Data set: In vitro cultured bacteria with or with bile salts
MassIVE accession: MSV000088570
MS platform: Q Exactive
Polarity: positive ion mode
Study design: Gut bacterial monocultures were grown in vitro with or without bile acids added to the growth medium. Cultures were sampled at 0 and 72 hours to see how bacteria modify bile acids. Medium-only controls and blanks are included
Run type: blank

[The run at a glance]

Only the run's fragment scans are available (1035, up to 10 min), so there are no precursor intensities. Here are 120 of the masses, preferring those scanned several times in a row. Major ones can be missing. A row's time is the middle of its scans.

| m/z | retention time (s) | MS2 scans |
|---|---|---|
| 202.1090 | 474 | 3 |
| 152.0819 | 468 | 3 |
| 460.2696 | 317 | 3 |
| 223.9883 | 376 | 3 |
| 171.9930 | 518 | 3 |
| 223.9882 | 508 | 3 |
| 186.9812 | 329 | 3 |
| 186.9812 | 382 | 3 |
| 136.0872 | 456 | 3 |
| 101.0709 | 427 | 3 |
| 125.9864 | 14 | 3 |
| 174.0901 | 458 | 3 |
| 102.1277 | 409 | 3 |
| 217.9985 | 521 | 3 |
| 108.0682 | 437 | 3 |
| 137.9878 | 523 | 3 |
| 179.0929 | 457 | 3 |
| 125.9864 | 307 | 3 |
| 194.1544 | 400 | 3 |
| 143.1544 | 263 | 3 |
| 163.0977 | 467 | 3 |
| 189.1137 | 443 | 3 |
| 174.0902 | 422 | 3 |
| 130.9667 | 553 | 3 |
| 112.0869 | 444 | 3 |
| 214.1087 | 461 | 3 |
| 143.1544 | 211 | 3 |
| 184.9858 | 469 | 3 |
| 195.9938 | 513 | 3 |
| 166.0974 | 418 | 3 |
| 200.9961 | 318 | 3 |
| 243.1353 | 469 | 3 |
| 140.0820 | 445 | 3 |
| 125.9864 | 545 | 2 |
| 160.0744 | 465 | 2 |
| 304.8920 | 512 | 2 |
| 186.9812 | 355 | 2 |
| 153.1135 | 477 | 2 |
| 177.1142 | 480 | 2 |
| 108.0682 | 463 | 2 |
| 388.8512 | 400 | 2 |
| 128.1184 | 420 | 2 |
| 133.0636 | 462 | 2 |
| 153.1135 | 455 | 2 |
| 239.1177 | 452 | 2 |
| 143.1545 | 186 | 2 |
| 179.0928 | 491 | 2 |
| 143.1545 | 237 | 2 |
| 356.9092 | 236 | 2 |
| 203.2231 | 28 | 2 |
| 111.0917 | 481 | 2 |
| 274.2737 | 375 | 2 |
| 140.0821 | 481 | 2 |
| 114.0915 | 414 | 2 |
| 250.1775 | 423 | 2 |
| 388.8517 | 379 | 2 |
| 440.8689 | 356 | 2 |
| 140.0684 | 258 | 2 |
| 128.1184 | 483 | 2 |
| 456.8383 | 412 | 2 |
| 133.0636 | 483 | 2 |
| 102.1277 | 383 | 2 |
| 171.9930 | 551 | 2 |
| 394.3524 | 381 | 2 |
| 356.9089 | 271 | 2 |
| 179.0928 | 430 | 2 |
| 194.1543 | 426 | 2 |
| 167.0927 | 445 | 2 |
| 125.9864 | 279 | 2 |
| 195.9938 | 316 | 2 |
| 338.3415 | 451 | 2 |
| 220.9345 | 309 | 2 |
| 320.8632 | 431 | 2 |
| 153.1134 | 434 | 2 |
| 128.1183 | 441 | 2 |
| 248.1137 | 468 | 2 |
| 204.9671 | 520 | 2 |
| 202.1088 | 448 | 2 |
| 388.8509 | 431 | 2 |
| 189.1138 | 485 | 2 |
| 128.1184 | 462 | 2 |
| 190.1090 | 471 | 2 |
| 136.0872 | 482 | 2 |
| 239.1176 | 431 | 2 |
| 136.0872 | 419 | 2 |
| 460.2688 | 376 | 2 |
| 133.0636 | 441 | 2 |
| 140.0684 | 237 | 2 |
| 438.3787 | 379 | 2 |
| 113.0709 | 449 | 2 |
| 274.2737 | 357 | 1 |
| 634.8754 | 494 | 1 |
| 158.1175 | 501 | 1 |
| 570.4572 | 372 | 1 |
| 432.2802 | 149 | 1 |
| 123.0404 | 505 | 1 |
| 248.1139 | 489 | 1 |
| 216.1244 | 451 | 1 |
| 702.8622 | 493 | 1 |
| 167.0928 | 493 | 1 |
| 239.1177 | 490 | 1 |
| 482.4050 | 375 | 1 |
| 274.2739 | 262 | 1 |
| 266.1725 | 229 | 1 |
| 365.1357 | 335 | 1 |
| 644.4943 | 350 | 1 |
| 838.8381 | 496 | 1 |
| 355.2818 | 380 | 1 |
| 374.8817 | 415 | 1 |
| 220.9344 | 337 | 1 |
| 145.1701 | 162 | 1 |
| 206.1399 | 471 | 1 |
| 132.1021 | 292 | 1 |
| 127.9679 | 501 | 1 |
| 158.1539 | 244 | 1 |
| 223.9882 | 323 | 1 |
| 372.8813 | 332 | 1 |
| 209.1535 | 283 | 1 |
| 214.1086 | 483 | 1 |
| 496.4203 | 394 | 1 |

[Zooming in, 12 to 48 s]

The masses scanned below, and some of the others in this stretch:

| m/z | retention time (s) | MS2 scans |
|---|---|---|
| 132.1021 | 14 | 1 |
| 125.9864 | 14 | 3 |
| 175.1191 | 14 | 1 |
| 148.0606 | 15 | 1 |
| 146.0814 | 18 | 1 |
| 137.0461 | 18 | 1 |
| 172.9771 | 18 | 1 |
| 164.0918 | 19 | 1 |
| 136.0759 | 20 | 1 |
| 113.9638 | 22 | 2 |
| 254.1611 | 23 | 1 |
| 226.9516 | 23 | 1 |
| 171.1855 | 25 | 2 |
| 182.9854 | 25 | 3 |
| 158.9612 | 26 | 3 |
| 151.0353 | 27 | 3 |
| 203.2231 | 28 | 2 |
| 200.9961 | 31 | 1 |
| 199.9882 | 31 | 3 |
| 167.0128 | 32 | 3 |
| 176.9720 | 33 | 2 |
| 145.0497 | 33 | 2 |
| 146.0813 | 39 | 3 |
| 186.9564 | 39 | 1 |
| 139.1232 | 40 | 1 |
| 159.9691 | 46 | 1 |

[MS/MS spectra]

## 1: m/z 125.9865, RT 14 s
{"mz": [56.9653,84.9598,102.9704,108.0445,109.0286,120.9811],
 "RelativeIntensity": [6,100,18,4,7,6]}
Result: Probably not a sample metabolite as such: calcium adduct ion, CaC3H4NO2+. Estimated probability 0.65.

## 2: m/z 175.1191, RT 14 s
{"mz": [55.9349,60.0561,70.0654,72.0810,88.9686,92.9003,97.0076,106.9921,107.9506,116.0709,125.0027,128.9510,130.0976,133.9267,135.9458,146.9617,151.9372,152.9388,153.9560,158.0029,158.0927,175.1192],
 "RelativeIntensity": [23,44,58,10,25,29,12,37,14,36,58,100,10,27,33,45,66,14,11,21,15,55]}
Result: Best ion formula, uncertain: C6H15N4O2+. Some main peaks are unassigned, so the spectrum may be mixed.

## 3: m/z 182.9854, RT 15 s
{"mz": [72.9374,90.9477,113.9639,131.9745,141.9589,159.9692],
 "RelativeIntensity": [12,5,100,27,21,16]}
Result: Likely inorganic or metal-containing ion. Estimated probability 0.80.

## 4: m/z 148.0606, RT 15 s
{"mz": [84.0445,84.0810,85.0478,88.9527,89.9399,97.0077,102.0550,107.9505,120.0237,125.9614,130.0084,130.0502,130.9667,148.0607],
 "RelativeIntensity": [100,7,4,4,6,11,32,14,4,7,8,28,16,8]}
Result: Likely glutamic acid, NC(CCC(=O)O)C(=O)O (C5H9NO4, [M+H]+). Estimated probability 0.89. Likely class: Carboxylic acids and derivatives. This scan alone may not settle the call.
Peak assignments: 148.0607: precursor | 130.0502: C5H8NO3+ loss of H2O | 102.0550: C4H8NO2+ loss of CH2O2 | 84.0445: C4H6NO+ loss of CH2O2 + H2O
Ranked candidates for C5H9NO4 [M+H]+: glutamic acid, NC(CCC(=O)O)C(=O)O (0.89) | other (0.11)

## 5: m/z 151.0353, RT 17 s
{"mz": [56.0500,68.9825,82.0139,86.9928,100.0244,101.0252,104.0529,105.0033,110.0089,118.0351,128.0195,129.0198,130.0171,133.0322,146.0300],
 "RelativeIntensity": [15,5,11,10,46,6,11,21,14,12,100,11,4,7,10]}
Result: Probably not a sample metabolite as such: magnesium adduct ion, MgC5H7N2O2+. Estimated probability 0.79.

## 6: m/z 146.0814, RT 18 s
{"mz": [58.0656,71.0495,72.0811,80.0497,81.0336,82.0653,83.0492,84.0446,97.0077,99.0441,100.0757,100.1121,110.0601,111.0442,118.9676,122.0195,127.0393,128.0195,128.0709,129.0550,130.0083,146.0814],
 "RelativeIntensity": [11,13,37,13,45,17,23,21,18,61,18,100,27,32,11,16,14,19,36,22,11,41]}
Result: C6H12NO3+; most likely C6H11NO3 as [M+H]+. No structure assigned. Estimated probability 0.80.
Peak assignments: 146.0814: precursor | 129.0550: C6H9O3+ loss of NH3 | 128.0709: C6H10NO2+ loss of H2O | 111.0442: C6H7O2+ loss of H2O + NH3 | 110.0601: C6H8NO+ loss of 2 H2O | 100.0757: C5H10NO+ loss of CH2O2 | 99.0441: C5H7O2+ loss of CH5NO | 84.0446: C4H6NO+ loss of C2H6O2 | 83.0492: C5H7O+ loss of CH5NO2 | 82.0653: C5H8N+ loss of CH2O2 + H2O | 81.0336: C5H5O+ | 80.0497: C5H6N+ | 72.0811: C4H10N+ loss of C2H2O3 | 71.0495: C4H7O+ loss of C2H5NO2 | 58.0656: C3H8N+ loss of C3H4O3

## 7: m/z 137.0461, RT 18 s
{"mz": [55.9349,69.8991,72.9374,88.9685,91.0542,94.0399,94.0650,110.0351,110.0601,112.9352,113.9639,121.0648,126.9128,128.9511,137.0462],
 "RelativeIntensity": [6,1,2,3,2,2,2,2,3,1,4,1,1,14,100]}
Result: Composition C5H5N4O+; not identified further. This scan alone may not settle the call.

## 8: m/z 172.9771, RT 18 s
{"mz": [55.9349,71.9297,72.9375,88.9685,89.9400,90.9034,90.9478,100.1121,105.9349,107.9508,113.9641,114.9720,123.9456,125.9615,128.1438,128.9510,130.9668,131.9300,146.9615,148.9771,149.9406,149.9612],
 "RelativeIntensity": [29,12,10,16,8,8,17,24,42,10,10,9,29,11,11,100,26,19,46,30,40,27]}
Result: Likely inorganic or metal-containing ion. Estimated probability 0.80.

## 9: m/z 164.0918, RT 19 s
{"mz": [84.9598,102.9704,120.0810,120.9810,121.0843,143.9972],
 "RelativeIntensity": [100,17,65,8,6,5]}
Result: Best ion formula, uncertain: C6H14NO4+. Some main peaks are unassigned, so the spectrum may be mixed.

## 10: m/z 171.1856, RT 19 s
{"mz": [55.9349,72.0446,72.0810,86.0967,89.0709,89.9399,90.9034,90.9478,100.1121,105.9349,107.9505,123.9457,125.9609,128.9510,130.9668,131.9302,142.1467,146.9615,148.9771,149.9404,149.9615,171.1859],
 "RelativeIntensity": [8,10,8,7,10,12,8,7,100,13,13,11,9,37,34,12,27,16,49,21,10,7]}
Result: C10H23N2+; most likely C10H22N2 as [M+H]+. No structure assigned. Some main peaks are unassigned, so the spectrum may be mixed.

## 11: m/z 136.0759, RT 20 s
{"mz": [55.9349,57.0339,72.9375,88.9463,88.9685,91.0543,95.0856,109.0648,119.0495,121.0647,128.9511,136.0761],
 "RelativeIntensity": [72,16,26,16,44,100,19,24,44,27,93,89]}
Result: Composition C8H10NO+; not identified further.

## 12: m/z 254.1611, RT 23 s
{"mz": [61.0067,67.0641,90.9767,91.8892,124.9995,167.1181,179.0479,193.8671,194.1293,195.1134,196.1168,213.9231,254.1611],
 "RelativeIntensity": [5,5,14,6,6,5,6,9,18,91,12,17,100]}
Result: [M+H]+ of C11H19N5O2; a weak lead is Verpacamide A, NC(N)=NCCCC1NC(=O)C2CCCN2C1=O or something close to it. Estimated probability 0.60.
Peak assignments: 254.1611: precursor | 195.1134: C10H15N2O2+ loss of CH5N3 | 194.1293: C10H16N3O+ loss of CH4N2O | 167.1181: C9H15N2O+ loss of C2H5N3O

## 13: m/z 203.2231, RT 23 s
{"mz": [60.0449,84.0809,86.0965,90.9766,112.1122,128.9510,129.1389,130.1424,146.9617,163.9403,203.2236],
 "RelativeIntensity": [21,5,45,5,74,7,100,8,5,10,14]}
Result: [M+H]+ of C10H26N4; probably Spermine, NCCCNCCCCNCCCN or a near isomer. Estimated probability 0.90. Likely class: Organonitrogen compounds.
Peak assignments: 203.2236: precursor | 129.1389: C7H17N2+ loss of C3H10N2 | 86.0965: C5H12N+ | 84.0809: C5H10N+
Ranked candidates for C10H26N4 [M+H]+: Spermine, NCCCNCCCCNCCCN (0.45) | other (0.55)

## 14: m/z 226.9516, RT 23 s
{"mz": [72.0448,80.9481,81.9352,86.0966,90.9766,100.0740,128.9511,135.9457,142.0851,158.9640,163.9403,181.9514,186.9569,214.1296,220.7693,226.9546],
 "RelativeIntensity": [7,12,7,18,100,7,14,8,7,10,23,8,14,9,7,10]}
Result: Likely salt cluster ion. Estimated probability 0.80.

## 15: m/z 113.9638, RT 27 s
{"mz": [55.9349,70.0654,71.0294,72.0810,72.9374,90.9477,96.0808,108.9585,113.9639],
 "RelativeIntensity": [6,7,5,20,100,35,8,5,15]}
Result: Probably not a sample metabolite as such: iron adduct ion, FeC2H4NO+. Estimated probability 0.97.

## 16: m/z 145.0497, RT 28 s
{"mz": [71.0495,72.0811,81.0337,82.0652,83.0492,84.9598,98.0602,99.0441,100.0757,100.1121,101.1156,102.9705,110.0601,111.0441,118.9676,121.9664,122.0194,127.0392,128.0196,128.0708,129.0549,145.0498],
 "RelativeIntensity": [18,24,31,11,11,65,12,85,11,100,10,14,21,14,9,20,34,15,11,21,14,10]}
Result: Composition C6H9O4+; not identified further. Some main peaks are unassigned, so the spectrum may be mixed.

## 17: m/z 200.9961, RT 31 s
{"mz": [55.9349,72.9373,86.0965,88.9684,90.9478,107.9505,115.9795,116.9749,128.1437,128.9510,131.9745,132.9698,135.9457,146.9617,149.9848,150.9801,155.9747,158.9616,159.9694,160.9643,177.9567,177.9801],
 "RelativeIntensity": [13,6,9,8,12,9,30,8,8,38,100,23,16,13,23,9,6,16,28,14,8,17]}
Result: Likely inorganic or metal-containing ion. Estimated probability 0.80.

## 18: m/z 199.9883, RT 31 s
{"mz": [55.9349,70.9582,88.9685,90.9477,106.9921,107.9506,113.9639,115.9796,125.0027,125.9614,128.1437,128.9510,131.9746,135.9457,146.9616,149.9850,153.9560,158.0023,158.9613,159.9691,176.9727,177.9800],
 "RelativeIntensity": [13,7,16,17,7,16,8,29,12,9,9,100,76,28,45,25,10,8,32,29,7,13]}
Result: Likely inorganic or metal-containing ion. Estimated probability 0.80.

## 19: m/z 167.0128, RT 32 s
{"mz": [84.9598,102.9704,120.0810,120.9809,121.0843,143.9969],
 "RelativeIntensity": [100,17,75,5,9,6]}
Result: Probably not a sample metabolite as such: calcium adduct ion, CaC5H7N2O2+. Estimated probability 0.86.

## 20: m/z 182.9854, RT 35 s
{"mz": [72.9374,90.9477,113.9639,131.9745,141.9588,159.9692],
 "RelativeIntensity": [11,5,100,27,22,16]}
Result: Likely inorganic or metal-containing ion. Estimated probability 0.80.

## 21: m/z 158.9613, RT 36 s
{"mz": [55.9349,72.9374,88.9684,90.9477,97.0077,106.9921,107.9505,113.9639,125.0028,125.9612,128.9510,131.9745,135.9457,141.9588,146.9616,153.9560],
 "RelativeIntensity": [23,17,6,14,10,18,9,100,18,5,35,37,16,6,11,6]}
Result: Likely inorganic or metal-containing ion. Estimated probability 0.80.

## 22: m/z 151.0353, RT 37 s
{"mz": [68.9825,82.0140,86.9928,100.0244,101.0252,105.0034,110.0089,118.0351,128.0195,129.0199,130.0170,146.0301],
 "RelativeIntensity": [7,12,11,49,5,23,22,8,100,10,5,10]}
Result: Probably not a sample metabolite as such: magnesium adduct ion, MgC5H7N2O2+. Estimated probability 0.79.

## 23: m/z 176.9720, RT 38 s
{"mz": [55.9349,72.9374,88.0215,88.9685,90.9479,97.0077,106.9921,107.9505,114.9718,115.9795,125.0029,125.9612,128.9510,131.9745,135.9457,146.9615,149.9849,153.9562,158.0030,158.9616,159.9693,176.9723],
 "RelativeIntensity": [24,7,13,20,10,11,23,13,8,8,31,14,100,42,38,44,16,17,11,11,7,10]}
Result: Likely inorganic or metal-containing ion. Estimated probability 0.80.

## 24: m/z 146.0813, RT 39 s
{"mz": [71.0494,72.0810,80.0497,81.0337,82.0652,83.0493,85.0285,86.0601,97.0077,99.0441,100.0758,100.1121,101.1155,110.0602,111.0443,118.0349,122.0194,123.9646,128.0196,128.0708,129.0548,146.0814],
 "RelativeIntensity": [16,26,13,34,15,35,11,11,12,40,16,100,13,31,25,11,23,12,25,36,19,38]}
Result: C6H12NO3+; most likely C6H11NO3 as [M+H]+. No structure assigned. Estimated probability 0.80.
Peak assignments: 146.0814: precursor | 129.0548: C6H9O3+ loss of NH3 | 128.0708: C6H10NO2+ loss of H2O | 111.0443: C6H7O2+ loss of H2O + NH3 | 110.0602: C6H8NO+ loss of 2 H2O | 100.0758: C5H10NO+ loss of CH2O2 | 99.0441: C5H7O2+ loss of CH5NO | 86.0601: C4H8NO+ loss of C2H4O2 | 85.0285: C4H5O2+ loss of C2H7NO | 83.0493: C5H7O+ loss of CH5NO2 | 82.0652: C5H8N+ loss of CH2O2 + H2O | 81.0337: C5H5O+ | 80.0497: C5H6N+ | 72.0810: C4H10N+ loss of C2H2O3 | 71.0494: C4H7O+ loss of C2H5NO2

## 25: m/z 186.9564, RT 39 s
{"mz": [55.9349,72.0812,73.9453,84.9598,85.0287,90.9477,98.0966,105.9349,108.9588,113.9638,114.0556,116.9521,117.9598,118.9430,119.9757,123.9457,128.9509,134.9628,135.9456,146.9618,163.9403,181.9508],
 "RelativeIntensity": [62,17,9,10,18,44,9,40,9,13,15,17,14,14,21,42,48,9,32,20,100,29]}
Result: Likely inorganic or metal-containing ion. Estimated probability 0.80.

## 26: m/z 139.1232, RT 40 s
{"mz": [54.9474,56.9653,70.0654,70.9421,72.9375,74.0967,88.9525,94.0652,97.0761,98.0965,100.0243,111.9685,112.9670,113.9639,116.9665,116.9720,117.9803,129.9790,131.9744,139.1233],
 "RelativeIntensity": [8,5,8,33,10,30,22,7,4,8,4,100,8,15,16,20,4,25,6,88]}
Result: Best ion formula, uncertain: C8H15N2+. This spectrum alone may not be enough to confirm it. Some main peaks are unassigned, so the spectrum may be mixed.

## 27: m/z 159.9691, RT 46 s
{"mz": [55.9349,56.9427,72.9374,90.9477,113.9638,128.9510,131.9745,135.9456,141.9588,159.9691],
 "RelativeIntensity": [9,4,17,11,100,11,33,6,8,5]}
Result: Likely inorganic or metal-containing ion. Estimated probability 0.80.

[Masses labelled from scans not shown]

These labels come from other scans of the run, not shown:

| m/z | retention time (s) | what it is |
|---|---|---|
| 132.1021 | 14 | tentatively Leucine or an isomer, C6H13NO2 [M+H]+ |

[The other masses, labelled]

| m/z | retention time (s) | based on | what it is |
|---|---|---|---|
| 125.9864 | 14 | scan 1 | probably a calcium adduct ion |
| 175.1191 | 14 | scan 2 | tentatively C6H15N4O2+ (the spectrum may be mixed) |
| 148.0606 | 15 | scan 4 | likely glutamic acid, C5H9NO4 [M+H]+ |
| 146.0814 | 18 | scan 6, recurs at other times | probably C6H11NO3 [M+H]+ (perhaps background, or a peak's tail) |
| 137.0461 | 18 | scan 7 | probably C5H5N4O+ |
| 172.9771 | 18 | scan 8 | probably an inorganic or metal-containing ion |
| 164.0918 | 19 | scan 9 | tentatively C6H14NO4+ (the spectrum may be mixed) |
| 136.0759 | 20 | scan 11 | probably C8H10NO+ |
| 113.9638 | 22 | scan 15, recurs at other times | probably an iron adduct ion (perhaps background, or a peak's tail) |
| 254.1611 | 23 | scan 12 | tentatively Verpacamide A or an isomer, C11H19N5O2 [M+H]+ |
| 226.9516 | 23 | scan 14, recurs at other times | probably a salt cluster ion (perhaps background, or a peak's tail) |
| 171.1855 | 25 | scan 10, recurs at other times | probably C10H22N2 [M+H]+ (the spectrum may be mixed) (perhaps background, or a peak's tail) |
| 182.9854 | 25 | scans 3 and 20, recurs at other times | probably an inorganic or metal-containing ion (perhaps background, or a peak's tail) |
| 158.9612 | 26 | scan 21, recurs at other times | probably an inorganic or metal-containing ion (perhaps background, or a peak's tail) |
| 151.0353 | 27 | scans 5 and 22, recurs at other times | probably a magnesium adduct ion (perhaps background, or a peak's tail) |
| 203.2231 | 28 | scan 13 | likely Spermine or an isomer, C10H26N4 [M+H]+ |
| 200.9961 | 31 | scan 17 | probably an inorganic or metal-containing ion |
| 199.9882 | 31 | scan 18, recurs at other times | probably an inorganic or metal-containing ion (perhaps background, or a peak's tail) |
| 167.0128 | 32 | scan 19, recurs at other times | probably a calcium adduct ion (perhaps background, or a peak's tail) |
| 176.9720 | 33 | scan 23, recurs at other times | probably an inorganic or metal-containing ion (perhaps background, or a peak's tail) |
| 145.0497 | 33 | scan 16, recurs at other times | probably C6H9O4+ (the spectrum may be mixed) (perhaps background, or a peak's tail) |
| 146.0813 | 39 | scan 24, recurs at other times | probably C6H11NO3 [M+H]+ (perhaps background, or a peak's tail) |
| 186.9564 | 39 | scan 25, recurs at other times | probably an inorganic or metal-containing ion (perhaps background, or a peak's tail) |
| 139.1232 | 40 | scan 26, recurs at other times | tentatively C8H15N2+ (the spectrum may be mixed) (perhaps background, or a peak's tail) |
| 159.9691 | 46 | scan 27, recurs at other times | probably an inorganic or metal-containing ion (perhaps background, or a peak's tail) |